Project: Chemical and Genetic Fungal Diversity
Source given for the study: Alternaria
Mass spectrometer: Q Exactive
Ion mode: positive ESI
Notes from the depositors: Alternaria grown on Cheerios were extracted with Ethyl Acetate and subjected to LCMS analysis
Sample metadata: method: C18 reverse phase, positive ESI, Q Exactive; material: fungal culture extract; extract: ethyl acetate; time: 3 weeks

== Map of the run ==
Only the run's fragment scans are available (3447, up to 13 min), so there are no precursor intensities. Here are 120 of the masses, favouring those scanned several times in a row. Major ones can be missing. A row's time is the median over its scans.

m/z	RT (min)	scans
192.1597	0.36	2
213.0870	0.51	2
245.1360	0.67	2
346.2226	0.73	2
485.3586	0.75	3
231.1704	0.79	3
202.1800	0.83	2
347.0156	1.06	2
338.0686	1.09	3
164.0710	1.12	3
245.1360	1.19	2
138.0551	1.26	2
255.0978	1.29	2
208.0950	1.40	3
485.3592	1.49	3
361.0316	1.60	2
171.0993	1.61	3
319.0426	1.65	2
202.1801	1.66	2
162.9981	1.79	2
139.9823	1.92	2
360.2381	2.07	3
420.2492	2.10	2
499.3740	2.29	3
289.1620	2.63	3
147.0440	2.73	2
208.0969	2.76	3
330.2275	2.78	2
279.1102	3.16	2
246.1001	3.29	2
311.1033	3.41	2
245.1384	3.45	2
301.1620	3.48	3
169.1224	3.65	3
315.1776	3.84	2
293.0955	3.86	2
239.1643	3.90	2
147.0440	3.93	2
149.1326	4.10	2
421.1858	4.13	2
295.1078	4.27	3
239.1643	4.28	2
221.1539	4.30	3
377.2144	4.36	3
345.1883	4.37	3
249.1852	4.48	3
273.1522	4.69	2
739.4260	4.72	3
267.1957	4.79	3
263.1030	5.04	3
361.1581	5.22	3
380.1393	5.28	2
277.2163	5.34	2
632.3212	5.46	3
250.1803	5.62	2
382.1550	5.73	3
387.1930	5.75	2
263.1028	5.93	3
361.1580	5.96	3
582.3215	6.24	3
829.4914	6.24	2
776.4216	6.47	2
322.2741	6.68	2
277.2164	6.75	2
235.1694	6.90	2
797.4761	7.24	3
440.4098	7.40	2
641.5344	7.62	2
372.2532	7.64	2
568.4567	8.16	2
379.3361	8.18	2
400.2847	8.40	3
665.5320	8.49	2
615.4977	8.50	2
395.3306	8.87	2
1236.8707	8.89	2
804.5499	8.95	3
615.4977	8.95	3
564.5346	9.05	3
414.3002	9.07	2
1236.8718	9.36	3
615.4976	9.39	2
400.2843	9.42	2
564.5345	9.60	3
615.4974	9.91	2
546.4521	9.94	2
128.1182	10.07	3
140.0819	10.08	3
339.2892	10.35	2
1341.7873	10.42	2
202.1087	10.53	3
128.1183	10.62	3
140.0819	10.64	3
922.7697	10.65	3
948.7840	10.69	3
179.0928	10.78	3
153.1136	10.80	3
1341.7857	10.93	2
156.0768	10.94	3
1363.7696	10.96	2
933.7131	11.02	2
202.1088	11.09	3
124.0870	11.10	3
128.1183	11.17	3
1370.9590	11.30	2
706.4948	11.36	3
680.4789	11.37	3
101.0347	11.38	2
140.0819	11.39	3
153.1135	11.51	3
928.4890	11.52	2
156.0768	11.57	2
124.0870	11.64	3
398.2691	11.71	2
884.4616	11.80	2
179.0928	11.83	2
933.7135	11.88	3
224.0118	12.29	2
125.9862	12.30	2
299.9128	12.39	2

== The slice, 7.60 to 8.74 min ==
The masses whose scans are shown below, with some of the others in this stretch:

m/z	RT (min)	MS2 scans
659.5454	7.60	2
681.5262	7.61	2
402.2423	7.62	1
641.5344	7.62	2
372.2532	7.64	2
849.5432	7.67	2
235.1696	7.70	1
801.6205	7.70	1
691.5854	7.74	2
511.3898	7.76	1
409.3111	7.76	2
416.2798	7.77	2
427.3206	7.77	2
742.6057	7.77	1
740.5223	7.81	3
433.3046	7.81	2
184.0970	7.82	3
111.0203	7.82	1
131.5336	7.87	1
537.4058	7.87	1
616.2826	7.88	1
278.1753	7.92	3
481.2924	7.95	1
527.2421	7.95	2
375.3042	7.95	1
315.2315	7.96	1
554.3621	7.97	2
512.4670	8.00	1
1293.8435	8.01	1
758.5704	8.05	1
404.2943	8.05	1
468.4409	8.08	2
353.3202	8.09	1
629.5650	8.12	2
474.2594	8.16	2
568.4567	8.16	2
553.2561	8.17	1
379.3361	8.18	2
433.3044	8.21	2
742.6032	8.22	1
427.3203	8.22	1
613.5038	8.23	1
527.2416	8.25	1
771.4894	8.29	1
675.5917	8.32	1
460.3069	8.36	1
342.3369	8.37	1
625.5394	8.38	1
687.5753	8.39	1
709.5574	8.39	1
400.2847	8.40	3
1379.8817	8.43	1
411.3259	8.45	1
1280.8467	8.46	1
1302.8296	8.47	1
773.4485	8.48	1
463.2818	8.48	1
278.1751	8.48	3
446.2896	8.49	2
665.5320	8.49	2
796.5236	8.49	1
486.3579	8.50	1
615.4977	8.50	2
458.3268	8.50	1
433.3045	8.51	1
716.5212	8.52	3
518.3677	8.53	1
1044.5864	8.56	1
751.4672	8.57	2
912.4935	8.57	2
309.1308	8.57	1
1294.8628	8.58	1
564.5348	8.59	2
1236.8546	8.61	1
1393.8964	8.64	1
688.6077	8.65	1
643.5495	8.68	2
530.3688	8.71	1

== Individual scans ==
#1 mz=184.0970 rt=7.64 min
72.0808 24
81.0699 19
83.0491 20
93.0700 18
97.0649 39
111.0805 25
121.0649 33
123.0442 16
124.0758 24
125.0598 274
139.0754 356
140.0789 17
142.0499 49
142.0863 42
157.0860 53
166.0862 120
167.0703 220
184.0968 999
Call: Ion C9H14NO3+, likely [M+H]+ of C9H13NO3; structure open. Confidence 0.92.
Ranked candidates for C9H13NO3 [M+H]+: 3-Aipta, CC(=O)C1=C(O)C(C(C)C)NC1=O (15%); not listed (85%)
Fragment ions: m/z 184.0968 precursor; m/z 167.0703 C9H11O3+ loss of NH3; m/z 166.0862 C9H12NO2+ loss of H2O; m/z 157.0860 C8H13O3+ loss of HCN; m/z 142.0863 C7H12NO2+ loss of C2H2O; m/z 142.0499 C6H8NO3+ loss of C3H6; m/z 139.0754 C8H11O2+ loss of CH3NO; m/z 125.0598 C7H9O2+ loss of C2H5NO; m/z 124.0758 C7H10NO+ loss of C2H4O2; m/z 123.0442 C7H7O2+ loss of C2H7NO; m/z 121.0649 C8H9O+ loss of CH5NO2; m/z 111.0805 C7H11O+ loss of C2H3NO2; m/z 97.0649 C6H9O+ loss of C3H5NO2; m/z 93.0700 C7H9+ loss of C2H5NO3; m/z 83.0491 C5H7O+ loss of C4H7NO2; m/z 81.0699 C6H9+ loss of C3H5NO3; m/z 72.0808 C4H10N+ loss of C5H4O3

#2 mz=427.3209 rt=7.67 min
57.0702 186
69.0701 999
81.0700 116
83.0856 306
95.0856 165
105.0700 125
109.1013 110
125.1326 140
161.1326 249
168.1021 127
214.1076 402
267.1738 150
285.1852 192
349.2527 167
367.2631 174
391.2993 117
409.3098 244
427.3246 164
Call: Composition C28H43O3+; not identified further. Confidence 1.00.
Ranked candidates: 5,8-Epidioxyergosta-6,9(11),22-trien-3-ol, CC(C)C(C)C=CC(C)C1CCC2C34C=CC5(CC(O)CCC5(C)C3=CCC12C)OO4 as [M+H]+ (7%); 3beta,5alpha,9alpha-trihydroxyergosta-7,22-dien-6-one, CC(C)C(C)C=CC(C)C1CCC2C3=CC(=O)C4(O)CC(O)CCC4(C)C3(O)CCC21C as [M+H-H2O]+ (4%); not listed (89%)
Fragment ions: m/z 427.3246 precursor; m/z 409.3098 C28H41O2+ loss of H2O; m/z 391.2993 C28H39O+ loss of 2 H2O; m/z 367.2631 C25H35O2+ loss of C3H8O; m/z 349.2527 C25H33O+; m/z 285.1852 C19H25O2+ loss of C9H18O; m/z 267.1738 C19H23O+ loss of C9H20O2; m/z 161.1326 C12H17+; m/z 125.1326 C9H17+; m/z 109.1013 C8H13+; m/z 105.0700 C8H9+; m/z 95.0856 C7H11+; m/z 83.0856 C6H11+; m/z 81.0700 C6H9+; m/z 69.0701 C5H9+; m/z 57.0702 C4H9+

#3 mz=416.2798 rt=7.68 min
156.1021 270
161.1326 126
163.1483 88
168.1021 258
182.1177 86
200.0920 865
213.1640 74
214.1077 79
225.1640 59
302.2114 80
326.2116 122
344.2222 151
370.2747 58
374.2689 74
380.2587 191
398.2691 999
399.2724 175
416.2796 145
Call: Level 3: related to the [M+H]+ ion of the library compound, CCC(C)c1c(O)c(C(=O)C2C3C(C)CC(C)CC3C=CC2C2(C)OC2C)c(O)n1C, with -CH2 (-14.0157 Da). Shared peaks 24, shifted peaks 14. Formula C25H37NO4, [M+H]+. Suggests one CH2 fewer (demethylated form or lower homolog).
Fragment ions: m/z 416.2796 precursor; m/z 398.2691 C25H36NO3+ loss of H2O; m/z 380.2587 C25H34NO2+ loss of 2 H2O; m/z 374.2689 C23H36NO3+ loss of C2H2O; m/z 370.2747 C24H36NO2+ loss of CH2O2; m/z 344.2222 C21H30NO3+ loss of C4H8O; m/z 326.2116 C21H28NO2+ loss of C4H10O2; m/z 302.2114 C19H28NO2+ loss of C6H10O2; m/z 225.1640 C17H21+ loss of C8H17NO4; m/z 214.1077 C10H16NO4+; m/z 213.1640 C16H21+; m/z 200.0920 C9H14NO4+; m/z 182.1177 C10H16NO2+; m/z 168.1021 C9H14NO2+; m/z 163.1483 C12H19+; m/z 161.1326 C12H17+; m/z 156.1021 C8H14NO2+

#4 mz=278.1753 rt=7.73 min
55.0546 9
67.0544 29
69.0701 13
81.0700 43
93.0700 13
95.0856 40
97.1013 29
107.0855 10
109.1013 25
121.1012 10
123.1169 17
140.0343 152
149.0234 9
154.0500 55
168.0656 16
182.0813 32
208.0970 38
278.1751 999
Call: Ion C16H24NO3+, likely [M+H]+ of C16H23NO3; structure open. Confidence 0.91.
Ranked candidates for C16H23NO3 [M+H]+: Cordypyridone B, C=CC1(C)CC(C)CC(C)C1c1c(O)ccn(O)c1=O (33%); CC1CC(C)C2c3c(ccn(O)c3=O)OC(C)C2(C)C1 (16%); C=CCC1CC(C)CC(C)C1c1c(O)ccn(O)c1=O (12%); Hypocrellutin A, CC1CC(C)C2c3c(ccn(O)c3=O)OC(C)(C1)C2C (10%); not listed (29%)
Fragment ions: m/z 278.1751 precursor; m/z 208.0970 C11H14NO3+ loss of C5H10; m/z 182.0813 C9H12NO3+ loss of C7H12; m/z 168.0656 C8H10NO3+ loss of C8H14; m/z 154.0500 C7H8NO3+ loss of C9H16; m/z 149.0234 C8H5O3+ loss of C8H19N; m/z 140.0343 C6H6NO3+ loss of C10H18; m/z 123.1169 C9H15+ loss of C7H9NO3; m/z 121.1012 C9H13+ loss of C7H11NO3; m/z 109.1013 C8H13+ loss of C8H11NO3; m/z 107.0855 C8H11+ loss of C8H13NO3; m/z 97.1013 C7H13+ loss of C9H11NO3; m/z 95.0856 C7H11+ loss of C9H13NO3; m/z 93.0700 C7H9+ loss of C9H15NO3; m/z 81.0700 C6H9+ loss of C10H15NO3; m/z 69.0701 C5H9+; m/z 67.0544 C5H7+; m/z 55.0546 C4H7+

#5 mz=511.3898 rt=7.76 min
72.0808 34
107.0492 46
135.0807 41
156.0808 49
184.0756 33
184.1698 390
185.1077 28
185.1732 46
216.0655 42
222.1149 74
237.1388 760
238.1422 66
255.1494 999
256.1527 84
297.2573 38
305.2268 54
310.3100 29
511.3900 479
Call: Formula candidates: C32H51N2O3+, score 0.68. The first would be C32H50N2O3 as [M+H]+. If C32H51N2O3+: peaks explained: 305.2268 C23H29+, 255.1494 C16H19N2O+, 237.1388 C16H17N2+, 216.0655 C12H10NO3+, 184.1698 C11H22NO+, 156.0808 C11H10N+, 135.0807 C9H11O+, 107.0492 C7H7O+. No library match.

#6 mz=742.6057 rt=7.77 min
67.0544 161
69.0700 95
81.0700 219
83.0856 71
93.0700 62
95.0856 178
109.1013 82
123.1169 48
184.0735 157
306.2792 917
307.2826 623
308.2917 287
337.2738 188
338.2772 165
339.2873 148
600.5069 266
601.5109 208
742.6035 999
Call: Low-mass fragments fit 123.1169 C9H15+, 109.1013 C8H13+, 95.0856 C7H11+, 93.0700 C7H9+, 83.0856 C6H11+, 81.0700 C6H9+, 69.0700 C5H9+, 67.0544 C5H7+. No formula scored well. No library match.

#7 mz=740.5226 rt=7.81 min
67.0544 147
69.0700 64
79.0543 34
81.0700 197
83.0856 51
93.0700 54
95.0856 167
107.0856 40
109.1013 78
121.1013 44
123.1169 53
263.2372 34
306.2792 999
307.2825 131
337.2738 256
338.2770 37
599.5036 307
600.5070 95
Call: Fragments are those of a phosphatidylethanolamine. Mass fits PE 36:4, C41H74NO8P, as [M+H]+. Only the total of carbons and double bonds is known.
Fragment ions: m/z 599.5036 C39H67O4+ loss of C2H8NO4P; m/z 337.2738 C21H37O3+; m/z 306.2792 C20H36NO+; m/z 123.1169 C9H15+; m/z 121.1013 C9H13+; m/z 109.1013 C8H13+; m/z 95.0856 C7H11+; m/z 93.0700 C7H9+; m/z 83.0856 C6H11+; m/z 81.0700 C6H9+; m/z 69.0700 C5H9+; m/z 67.0544 C5H7+

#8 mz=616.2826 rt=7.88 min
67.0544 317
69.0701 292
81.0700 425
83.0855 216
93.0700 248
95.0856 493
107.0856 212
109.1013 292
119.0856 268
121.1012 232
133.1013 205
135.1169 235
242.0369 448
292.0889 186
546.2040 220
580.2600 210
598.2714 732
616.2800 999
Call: Neutral losses: H2O to 598.2714. Low-mass fragments fit 135.1169 C10H15+, 133.1013 C10H13+, 121.1012 C9H13+, 119.0856 C9H11+, 109.1013 C8H13+, 107.0856 C8H11+, 95.0856 C7H11+, 93.0700 C7H9+, 83.0855 C6H11+, 81.0700 C6H9+, 69.0701 C5H9+, 67.0544 C5H7+. Formula candidates: C36H43NO6P+, score 0.36. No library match.

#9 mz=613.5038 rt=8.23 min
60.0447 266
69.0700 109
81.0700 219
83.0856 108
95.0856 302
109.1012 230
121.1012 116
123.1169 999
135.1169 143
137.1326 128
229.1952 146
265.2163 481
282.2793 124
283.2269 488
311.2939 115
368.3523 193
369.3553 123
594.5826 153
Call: Low-mass fragments fit 137.1326 C10H17+, 135.1169 C10H15+, 123.1169 C9H15+, 121.1012 C9H13+, 109.1012 C8H13+, 95.0856 C7H11+, 83.0856 C6H11+, 81.0700 C6H9+, 69.0700 C5H9+, 60.0447 C2H6NO+. No formula scored well. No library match.

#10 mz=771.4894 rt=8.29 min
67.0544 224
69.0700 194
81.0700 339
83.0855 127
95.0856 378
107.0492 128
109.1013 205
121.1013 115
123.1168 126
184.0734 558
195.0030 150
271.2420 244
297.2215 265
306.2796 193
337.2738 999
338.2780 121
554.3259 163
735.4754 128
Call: Low-mass fragments fit 123.1168 C9H15+, 121.1013 C9H13+, 109.1013 C8H13+, 107.0492 C7H7O+, 95.0856 C7H11+, 83.0855 C6H11+, 81.0700 C6H9+, 69.0700 C5H9+, 67.0544 C5H7+. No formula scored well. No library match.

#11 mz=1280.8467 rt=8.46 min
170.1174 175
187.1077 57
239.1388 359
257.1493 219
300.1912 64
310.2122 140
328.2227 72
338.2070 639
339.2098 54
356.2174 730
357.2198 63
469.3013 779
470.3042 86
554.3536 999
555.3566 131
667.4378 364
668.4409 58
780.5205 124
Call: Low-mass fragments fit 170.1174 C9H16NO2+. No formula scored well. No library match.

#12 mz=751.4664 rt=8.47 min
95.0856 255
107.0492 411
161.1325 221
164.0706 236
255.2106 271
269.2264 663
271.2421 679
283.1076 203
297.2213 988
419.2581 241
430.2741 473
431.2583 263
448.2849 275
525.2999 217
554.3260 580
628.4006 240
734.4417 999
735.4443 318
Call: Low-mass fragments fit 161.1325 C12H17+, 107.0492 C7H7O+, 95.0856 C7H11+. Formula candidates: C47H63N2O6+, score 0.16. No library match.

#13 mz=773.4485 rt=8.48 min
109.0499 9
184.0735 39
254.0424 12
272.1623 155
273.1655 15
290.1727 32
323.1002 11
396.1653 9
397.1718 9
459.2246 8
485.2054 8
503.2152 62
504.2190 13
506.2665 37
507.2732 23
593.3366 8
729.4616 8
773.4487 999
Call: Ion formula probably C40H72KNaO8P+. This ion alone may not settle the call. Confidence 0.51.
Fragment ions: m/z 773.4487 precursor; m/z 729.4616 C39H72KNaO6P+ loss of CO2; m/z 593.3366 C31H55KO6P+ loss of C9H17NaO2; m/z 503.2152 C20H42KNaO8P+; m/z 459.2246 C19H42KNaO6P+; m/z 109.0499 C3H9O4+

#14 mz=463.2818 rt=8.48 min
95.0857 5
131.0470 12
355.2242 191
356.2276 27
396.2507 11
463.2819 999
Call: Ion C28H40NaO4+, likely [M+Na]+ of C28H40O4; structure open. Confidence 0.75.
Ranked candidates for C28H40O4 [M+Na]+: Jiangxienone, CC(C)C(C)C=CC(C)C1CCC2C(=CC(=O)OC3(C)CCC=CC3=O)C(=O)CCC21C (48%); not listed (52%)
Fragment ions: m/z 463.2819 precursor; m/z 355.2242 C21H32NaO3+ loss of C7H8O; m/z 131.0470 C7H8NaO+

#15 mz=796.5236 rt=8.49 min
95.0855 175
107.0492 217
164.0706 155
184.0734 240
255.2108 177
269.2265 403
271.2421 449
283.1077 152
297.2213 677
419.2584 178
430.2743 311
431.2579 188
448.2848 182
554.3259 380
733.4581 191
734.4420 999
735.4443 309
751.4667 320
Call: Neutral losses: C2H7N to 751.4667. Low-mass fragments fit 107.0492 C7H7O+, 95.0855 C7H11+. No formula scored well. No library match.

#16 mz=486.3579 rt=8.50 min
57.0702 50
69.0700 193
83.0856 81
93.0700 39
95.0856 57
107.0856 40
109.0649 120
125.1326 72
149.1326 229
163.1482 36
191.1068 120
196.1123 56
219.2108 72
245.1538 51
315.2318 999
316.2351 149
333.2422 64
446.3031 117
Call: Ion formula probably C30H48NO4+. This ion alone may not settle the call. Confidence 0.79.
Fragment ions: m/z 333.2422 C21H33O3+ loss of C9H15NO; m/z 315.2318 C21H31O2+ loss of C9H17NO2; m/z 245.1538 C16H21O2+; m/z 219.2108 C16H27+; m/z 196.1123 C14H14N+; m/z 191.1068 C12H15O2+; m/z 149.1326 C11H17+; m/z 125.1326 C9H17+; m/z 109.0649 C7H9O+; m/z 107.0856 C8H11+; m/z 95.0856 C7H11+; m/z 83.0856 C6H11+; m/z 69.0700 C5H9+; m/z 57.0702 C4H9+

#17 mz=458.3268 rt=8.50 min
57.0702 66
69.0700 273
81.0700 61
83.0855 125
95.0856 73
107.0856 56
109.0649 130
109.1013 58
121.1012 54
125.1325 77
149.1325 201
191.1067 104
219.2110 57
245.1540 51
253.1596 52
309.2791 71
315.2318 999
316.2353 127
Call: Appears at about the same time as scan 14, and together they fit one molecule, C28H40O4, as [M+Na]+ there and [M+NH4]+ here. Tentatively Jiangxienone, CC(C)C(C)C=CC(C)C1CCC2C(=CC(=O)OC3(C)CCC=CC3=O)C(=O)CCC21C (C28H40O4, [M+NH4]+). Confidence 0.59.
Ranked candidates for C28H40O4 [M+NH4]+: Jiangxienone, CC(C)C(C)C=CC(C)C1CCC2C(=CC(=O)OC3(C)CCC=CC3=O)C(=O)CCC21C (59%); not listed (41%)
Fragment ions: m/z 315.2318 C21H31O2+ loss of C7H13NO2; m/z 309.2791 C20H37O2+ loss of C8H7NO2; m/z 253.1596 C18H21O+; m/z 245.1540 C16H21O2+; m/z 219.2110 C16H27+; m/z 191.1067 C12H15O2+; m/z 149.1325 C11H17+; m/z 125.1325 C9H17+; m/z 121.1012 C9H13+; m/z 109.1013 C8H13+; m/z 109.0649 C7H9O+; m/z 107.0856 C8H11+; m/z 95.0856 C7H11+; m/z 83.0855 C6H11+; m/z 81.0700 C6H9+; m/z 69.0700 C5H9+; m/z 57.0702 C4H9+

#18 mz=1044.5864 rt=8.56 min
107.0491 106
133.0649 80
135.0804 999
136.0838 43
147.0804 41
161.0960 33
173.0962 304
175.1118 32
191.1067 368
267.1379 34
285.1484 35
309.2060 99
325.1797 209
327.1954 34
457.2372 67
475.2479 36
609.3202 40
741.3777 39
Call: Ion C63H82NO12+, likely [M+NH4]+ of C63H78O12; structure open. Confidence 0.77.
Fragment ions: m/z 609.3202 C39H45O6+; m/z 457.2372 C30H33O4+; m/z 325.1797 C21H25O3+; m/z 309.2060 C18H29O4+; m/z 191.1067 C12H15O2+; m/z 173.0962 C12H13O+; m/z 147.0804 C10H11O+; m/z 135.0804 C9H11O+; m/z 133.0649 C9H9O+; m/z 107.0491 C7H7O+

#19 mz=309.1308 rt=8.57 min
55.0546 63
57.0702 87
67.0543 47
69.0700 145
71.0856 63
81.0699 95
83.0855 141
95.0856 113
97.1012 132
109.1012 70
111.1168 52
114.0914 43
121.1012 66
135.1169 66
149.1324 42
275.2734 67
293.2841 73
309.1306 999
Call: Ion formula probably C14H22NaO6+. This scan alone may not settle the call. Confidence 0.73.
Fragment ions: m/z 309.1306 precursor; m/z 149.1324 C11H17+ loss of C3H5NaO6; m/z 135.1169 C10H15+ loss of C4H7NaO6; m/z 121.1012 C9H13+ loss of C5H9NaO6; m/z 111.1168 C8H15+ loss of C6H7NaO6; m/z 109.1012 C8H13+; m/z 97.1012 C7H13+; m/z 95.0856 C7H11+; m/z 83.0855 C6H11+; m/z 81.0699 C6H9+; m/z 71.0856 C5H11+; m/z 69.0700 C5H9+; m/z 67.0543 C5H7+; m/z 57.0702 C4H9+; m/z 55.0546 C4H7+

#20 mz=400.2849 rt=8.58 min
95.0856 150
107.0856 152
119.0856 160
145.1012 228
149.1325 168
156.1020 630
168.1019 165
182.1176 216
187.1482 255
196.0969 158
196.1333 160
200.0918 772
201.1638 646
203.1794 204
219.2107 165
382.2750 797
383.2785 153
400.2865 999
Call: Ion C25H38NO3+, likely [M+H]+ of C25H37NO3; structure open. Confidence 0.92.
Ranked candidates for C25H37NO3 [M+H]+: CC=C(C)C1C(C)=CC2CCCC(C)C2C1C(=O)C1=C(O)C(C(C)C)N(C)C1=O (42%); CC=C(C)C1C(C)=CC2CCCC(C)C2C1C(O)=C1C(=O)NC(C(C)CC)C1=O (in silico) (4%); not listed (54%)
Fragment ions: m/z 400.2865 precursor; m/z 382.2750 C25H36NO2+ loss of H2O; m/z 219.2107 C16H27+ loss of C9H11NO3; m/z 203.1794 C15H23+ loss of C10H15NO3; m/z 201.1638 C15H21+ loss of C10H17NO3; m/z 196.1333 C11H18NO2+; m/z 196.0969 C10H14NO3+; m/z 187.1482 C14H19+; m/z 182.1176 C10H16NO2+; m/z 168.1019 C9H14NO2+; m/z 156.1020 C8H14NO2+; m/z 149.1325 C11H17+; m/z 145.1012 C11H13+; m/z 119.0856 C9H11+; m/z 107.0856 C8H11+; m/z 95.0856 C7H11+

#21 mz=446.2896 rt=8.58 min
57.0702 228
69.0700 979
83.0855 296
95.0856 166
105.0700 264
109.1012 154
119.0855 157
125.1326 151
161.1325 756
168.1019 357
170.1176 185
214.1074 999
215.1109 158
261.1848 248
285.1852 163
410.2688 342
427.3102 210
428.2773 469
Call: Composition C26H40NO5+; not identified further. Confidence 1.00.
Fragment ions: m/z 410.2688 C26H36NO3+ loss of 2 H2O; m/z 285.1852 C19H25O2+ loss of C7H15NO3; m/z 261.1848 C17H25O2+ loss of C9H15NO3; m/z 214.1074 C10H16NO4+; m/z 170.1176 C9H16NO2+; m/z 168.1019 C9H14NO2+; m/z 161.1325 C12H17+; m/z 125.1326 C9H17+; m/z 119.0855 C9H11+; m/z 109.1012 C8H13+; m/z 105.0700 C8H9+; m/z 95.0856 C7H11+; m/z 83.0855 C6H11+; m/z 69.0700 C5H9+; m/z 57.0702 C4H9+

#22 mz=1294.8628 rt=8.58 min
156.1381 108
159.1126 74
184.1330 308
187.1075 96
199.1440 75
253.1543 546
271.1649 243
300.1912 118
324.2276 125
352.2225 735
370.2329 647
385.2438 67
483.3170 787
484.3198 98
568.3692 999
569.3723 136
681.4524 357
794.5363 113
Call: Low-mass fragments fit 159.1126 C7H15N2O2+, 156.1381 C9H18NO+. No formula scored well. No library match.

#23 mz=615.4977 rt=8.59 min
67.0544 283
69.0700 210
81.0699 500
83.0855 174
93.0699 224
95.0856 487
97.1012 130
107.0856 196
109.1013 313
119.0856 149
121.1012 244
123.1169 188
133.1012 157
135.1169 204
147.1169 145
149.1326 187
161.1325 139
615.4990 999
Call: Composition C39H67O5+; not identified further. Confidence 0.99.
Fragment ions: m/z 615.4990 precursor; m/z 161.1325 C12H17+; m/z 149.1326 C11H17+; m/z 147.1169 C11H15+; m/z 135.1169 C10H15+; m/z 133.1012 C10H13+; m/z 123.1169 C9H15+; m/z 121.1012 C9H13+; m/z 119.0856 C9H11+; m/z 109.1013 C8H13+; m/z 107.0856 C8H11+; m/z 97.1012 C7H13+; m/z 95.0856 C7H11+; m/z 93.0699 C7H9+; m/z 83.0855 C6H11+; m/z 81.0699 C6H9+; m/z 69.0700 C5H9+; m/z 67.0544 C5H7+

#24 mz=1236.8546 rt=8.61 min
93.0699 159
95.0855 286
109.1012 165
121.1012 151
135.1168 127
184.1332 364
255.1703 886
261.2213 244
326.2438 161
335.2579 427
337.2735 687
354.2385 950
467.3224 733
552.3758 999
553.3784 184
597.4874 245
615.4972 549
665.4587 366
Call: Low-mass fragments fit 135.1168 C10H15+, 121.1012 C9H13+, 109.1012 C8H13+, 95.0855 C7H11+, 93.0699 C7H9+. No formula scored well. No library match.

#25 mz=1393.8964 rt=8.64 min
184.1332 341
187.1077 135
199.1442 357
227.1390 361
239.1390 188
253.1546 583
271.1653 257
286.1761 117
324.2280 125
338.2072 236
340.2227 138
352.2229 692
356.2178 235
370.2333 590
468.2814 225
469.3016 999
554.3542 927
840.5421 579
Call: No formula scored well. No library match.

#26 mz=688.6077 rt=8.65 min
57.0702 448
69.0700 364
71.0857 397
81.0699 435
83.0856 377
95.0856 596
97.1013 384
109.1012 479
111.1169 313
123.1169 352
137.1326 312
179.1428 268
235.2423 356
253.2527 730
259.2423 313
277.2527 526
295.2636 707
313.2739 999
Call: Formula candidates: C40H82NO7+, score 0.66. If C40H82NO7+: assigned product ions: 313.2739 C19H37O3+, 295.2636 C19H35O2+, 277.2527 C19H33O+, 259.2423 C19H31+, 253.2527 C17H33O+, 235.2423 C17H31+, 179.1428 C12H19O+, 137.1326 C10H17+, 123.1169 C9H15+, 111.1169 C8H15+, 109.1012 C8H13+, 97.1013 C7H13+, 95.0856 C7H11+, 83.0856 C6H11+, 81.0699 C6H9+, 71.0857 C5H11+, 69.0700 C5H9+, 57.0702 C4H9+. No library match.

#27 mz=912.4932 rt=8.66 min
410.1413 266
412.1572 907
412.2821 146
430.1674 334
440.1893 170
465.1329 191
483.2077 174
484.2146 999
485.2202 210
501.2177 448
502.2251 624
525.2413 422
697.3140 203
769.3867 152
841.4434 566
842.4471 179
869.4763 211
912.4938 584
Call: No formula scored well. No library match.

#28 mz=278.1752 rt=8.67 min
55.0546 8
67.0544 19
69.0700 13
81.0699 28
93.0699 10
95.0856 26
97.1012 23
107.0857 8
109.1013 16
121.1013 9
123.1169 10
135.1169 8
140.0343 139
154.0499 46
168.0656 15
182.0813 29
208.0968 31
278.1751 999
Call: Ion C16H24NO3+, likely [M+H]+ of C16H23NO3; structure open. Confidence 0.91.
Ranked candidates for C16H23NO3 [M+H]+: Cordypyridone B, C=CC1(C)CC(C)CC(C)C1c1c(O)ccn(O)c1=O (33%); CC1CC(C)C2c3c(ccn(O)c3=O)OC(C)C2(C)C1 (16%); C=CCC1CC(C)CC(C)C1c1c(O)ccn(O)c1=O (12%); Hypocrellutin A, CC1CC(C)C2c3c(ccn(O)c3=O)OC(C)(C1)C2C (10%); not listed (29%)
Fragment ions: m/z 278.1751 precursor; m/z 208.0968 C11H14NO3+ loss of C5H10; m/z 182.0813 C9H12NO3+ loss of C7H12; m/z 168.0656 C8H10NO3+ loss of C8H14; m/z 154.0499 C7H8NO3+ loss of C9H16; m/z 140.0343 C6H6NO3+ loss of C10H18; m/z 135.1169 C10H15+ loss of C6H9NO3; m/z 123.1169 C9H15+ loss of C7H9NO3; m/z 121.1013 C9H13+ loss of C7H11NO3; m/z 109.1013 C8H13+ loss of C8H11NO3; m/z 107.0857 C8H11+ loss of C8H13NO3; m/z 97.1012 C7H13+ loss of C9H11NO3; m/z 95.0856 C7H11+ loss of C9H13NO3; m/z 93.0699 C7H9+ loss of C9H15NO3; m/z 81.0699 C6H9+ loss of C10H15NO3; m/z 69.0700 C5H9+; m/z 67.0544 C5H7+; m/z 55.0546 C4H7+

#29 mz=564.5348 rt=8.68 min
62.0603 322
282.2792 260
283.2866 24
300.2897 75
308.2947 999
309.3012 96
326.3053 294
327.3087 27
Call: Ion C36H70NO3+, likely [M+H]+ of C36H69NO3; structure open. Confidence 0.92.
Ranked candidates for C36H69NO3 [M+H]+: N-hexadecanoyl-N-(2-hydroxyethyl)octadec-9-enamide, CCCCCCCCC=CCCCCCCCC(=O)N(CCO)C(=O)CCCCCCCCCCCCCCC (19%); CCCCCCCCC=CCCCCCCCC(=O)NCCOC(=O)CCCCCCCCCCCCCCC (in silico) (10%); CCCCCCCCC=CCCCCCCCC(=O)OCCNC(=O)CCCCCCCCCCCCCCC (in silico) (7%); not listed (64%)
Fragment ions: m/z 326.3053 C20H40NO2+; m/z 308.2947 C20H38NO+; m/z 300.2897 C18H38NO2+; m/z 282.2792 C18H36NO+; m/z 62.0603 C2H8NO+

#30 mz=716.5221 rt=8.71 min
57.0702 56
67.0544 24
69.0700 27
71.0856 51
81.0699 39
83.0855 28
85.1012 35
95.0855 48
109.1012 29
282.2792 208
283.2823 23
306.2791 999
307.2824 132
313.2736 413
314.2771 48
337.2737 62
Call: Composition C39H75NO8P+; not identified further. Confidence 0.96.
Fragment ions: m/z 337.2737 C21H37O3+; m/z 313.2736 C19H37O3+; m/z 306.2791 C20H36NO+; m/z 282.2792 C18H36NO+; m/z 95.0855 C7H11+; m/z 71.0856 C5H11+; m/z 57.0702 C4H9+

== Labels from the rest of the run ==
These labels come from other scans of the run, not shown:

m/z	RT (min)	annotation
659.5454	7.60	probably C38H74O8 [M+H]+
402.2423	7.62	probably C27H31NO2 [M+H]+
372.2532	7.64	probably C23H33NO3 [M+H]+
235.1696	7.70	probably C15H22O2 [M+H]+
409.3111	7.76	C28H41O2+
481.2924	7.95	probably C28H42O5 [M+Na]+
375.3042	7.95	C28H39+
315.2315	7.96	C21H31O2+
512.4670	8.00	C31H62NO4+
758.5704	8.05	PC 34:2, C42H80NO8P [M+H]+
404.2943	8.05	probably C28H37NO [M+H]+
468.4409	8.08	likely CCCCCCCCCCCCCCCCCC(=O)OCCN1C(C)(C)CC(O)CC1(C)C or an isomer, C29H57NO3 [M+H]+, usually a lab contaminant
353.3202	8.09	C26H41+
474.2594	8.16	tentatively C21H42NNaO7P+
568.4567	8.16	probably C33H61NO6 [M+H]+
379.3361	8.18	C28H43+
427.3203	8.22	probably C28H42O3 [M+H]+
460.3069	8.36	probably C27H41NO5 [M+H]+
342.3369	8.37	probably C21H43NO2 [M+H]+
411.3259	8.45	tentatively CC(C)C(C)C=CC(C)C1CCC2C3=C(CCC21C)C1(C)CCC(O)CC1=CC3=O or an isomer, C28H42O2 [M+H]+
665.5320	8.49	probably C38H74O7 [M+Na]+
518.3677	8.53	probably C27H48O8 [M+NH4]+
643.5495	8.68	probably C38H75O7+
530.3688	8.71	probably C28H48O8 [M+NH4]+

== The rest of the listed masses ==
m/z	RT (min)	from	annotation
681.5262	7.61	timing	probably [M+Na]+ of the molecule that gives 659.5454 (C38H74O8)
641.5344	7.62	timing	probably [M+H-H2O]+ of the molecule that gives 659.5454 (C38H74O8)
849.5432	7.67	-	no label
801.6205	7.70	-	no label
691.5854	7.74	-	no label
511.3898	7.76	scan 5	no label
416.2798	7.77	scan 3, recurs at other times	probably C25H37NO4 [M+H]+ (perhaps background, or a peak's tail)
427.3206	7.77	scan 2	C28H43O3+
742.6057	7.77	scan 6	no label
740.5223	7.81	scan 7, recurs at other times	PE 36:4, C41H74NO8P [M+H]+ (perhaps background, or a peak's tail)
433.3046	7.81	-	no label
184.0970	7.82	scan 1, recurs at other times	probably C9H13NO3 [M+H]+ (perhaps background, or a peak's tail)
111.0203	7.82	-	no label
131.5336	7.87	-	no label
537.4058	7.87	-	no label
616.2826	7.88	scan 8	no label
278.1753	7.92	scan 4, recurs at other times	probably C16H23NO3 [M+H]+ (perhaps background, or a peak's tail)
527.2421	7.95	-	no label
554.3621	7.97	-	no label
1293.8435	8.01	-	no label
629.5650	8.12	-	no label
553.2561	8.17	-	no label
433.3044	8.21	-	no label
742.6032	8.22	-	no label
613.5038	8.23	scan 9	no label
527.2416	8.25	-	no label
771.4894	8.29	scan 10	no label
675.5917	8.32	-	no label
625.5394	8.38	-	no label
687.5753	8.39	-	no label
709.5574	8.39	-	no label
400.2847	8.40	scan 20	probably C25H37NO3 [M+H]+
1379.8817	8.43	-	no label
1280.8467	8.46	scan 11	no label
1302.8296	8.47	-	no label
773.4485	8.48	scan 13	tentatively C40H72KNaO8P+
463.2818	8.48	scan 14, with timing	probably [M+Na]+ of the molecule that gives 458.3268 (tentatively Jiangxienone)
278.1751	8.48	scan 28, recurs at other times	probably C16H23NO3 [M+H]+ (perhaps background, or a peak's tail)
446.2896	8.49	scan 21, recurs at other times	C26H40NO5+ (perhaps background, or a peak's tail)
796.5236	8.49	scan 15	no label
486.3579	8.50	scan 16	tentatively C30H48NO4+
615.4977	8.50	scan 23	C39H67O5+
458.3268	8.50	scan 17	tentatively Jiangxienone, C28H40O4 [M+NH4]+
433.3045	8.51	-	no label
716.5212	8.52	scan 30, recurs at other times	C39H75NO8P+ (perhaps background, or a peak's tail)
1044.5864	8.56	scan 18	probably C63H78O12 [M+NH4]+
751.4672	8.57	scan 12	no label
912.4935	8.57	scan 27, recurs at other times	no label (perhaps background, or a peak's tail)
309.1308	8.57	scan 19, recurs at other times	tentatively C14H22NaO6+ (perhaps background, or a peak's tail)
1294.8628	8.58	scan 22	no label
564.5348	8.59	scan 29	probably C36H69NO3 [M+H]+
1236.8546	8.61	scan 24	no label
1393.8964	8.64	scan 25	no label
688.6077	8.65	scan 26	no label

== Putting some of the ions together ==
- At 7.60 min, 3 masses probably come from one molecule, C38H74O8: 659.5454 [M+H]+, 681.5262 [M+Na]+ and 641.5344 [M+H-H2O]+.
- At 8.50 min, 2 masses probably come from one molecule, tentatively Jiangxienone (C28H40O4): 458.3268 [M+NH4]+ and 463.2818 [M+Na]+.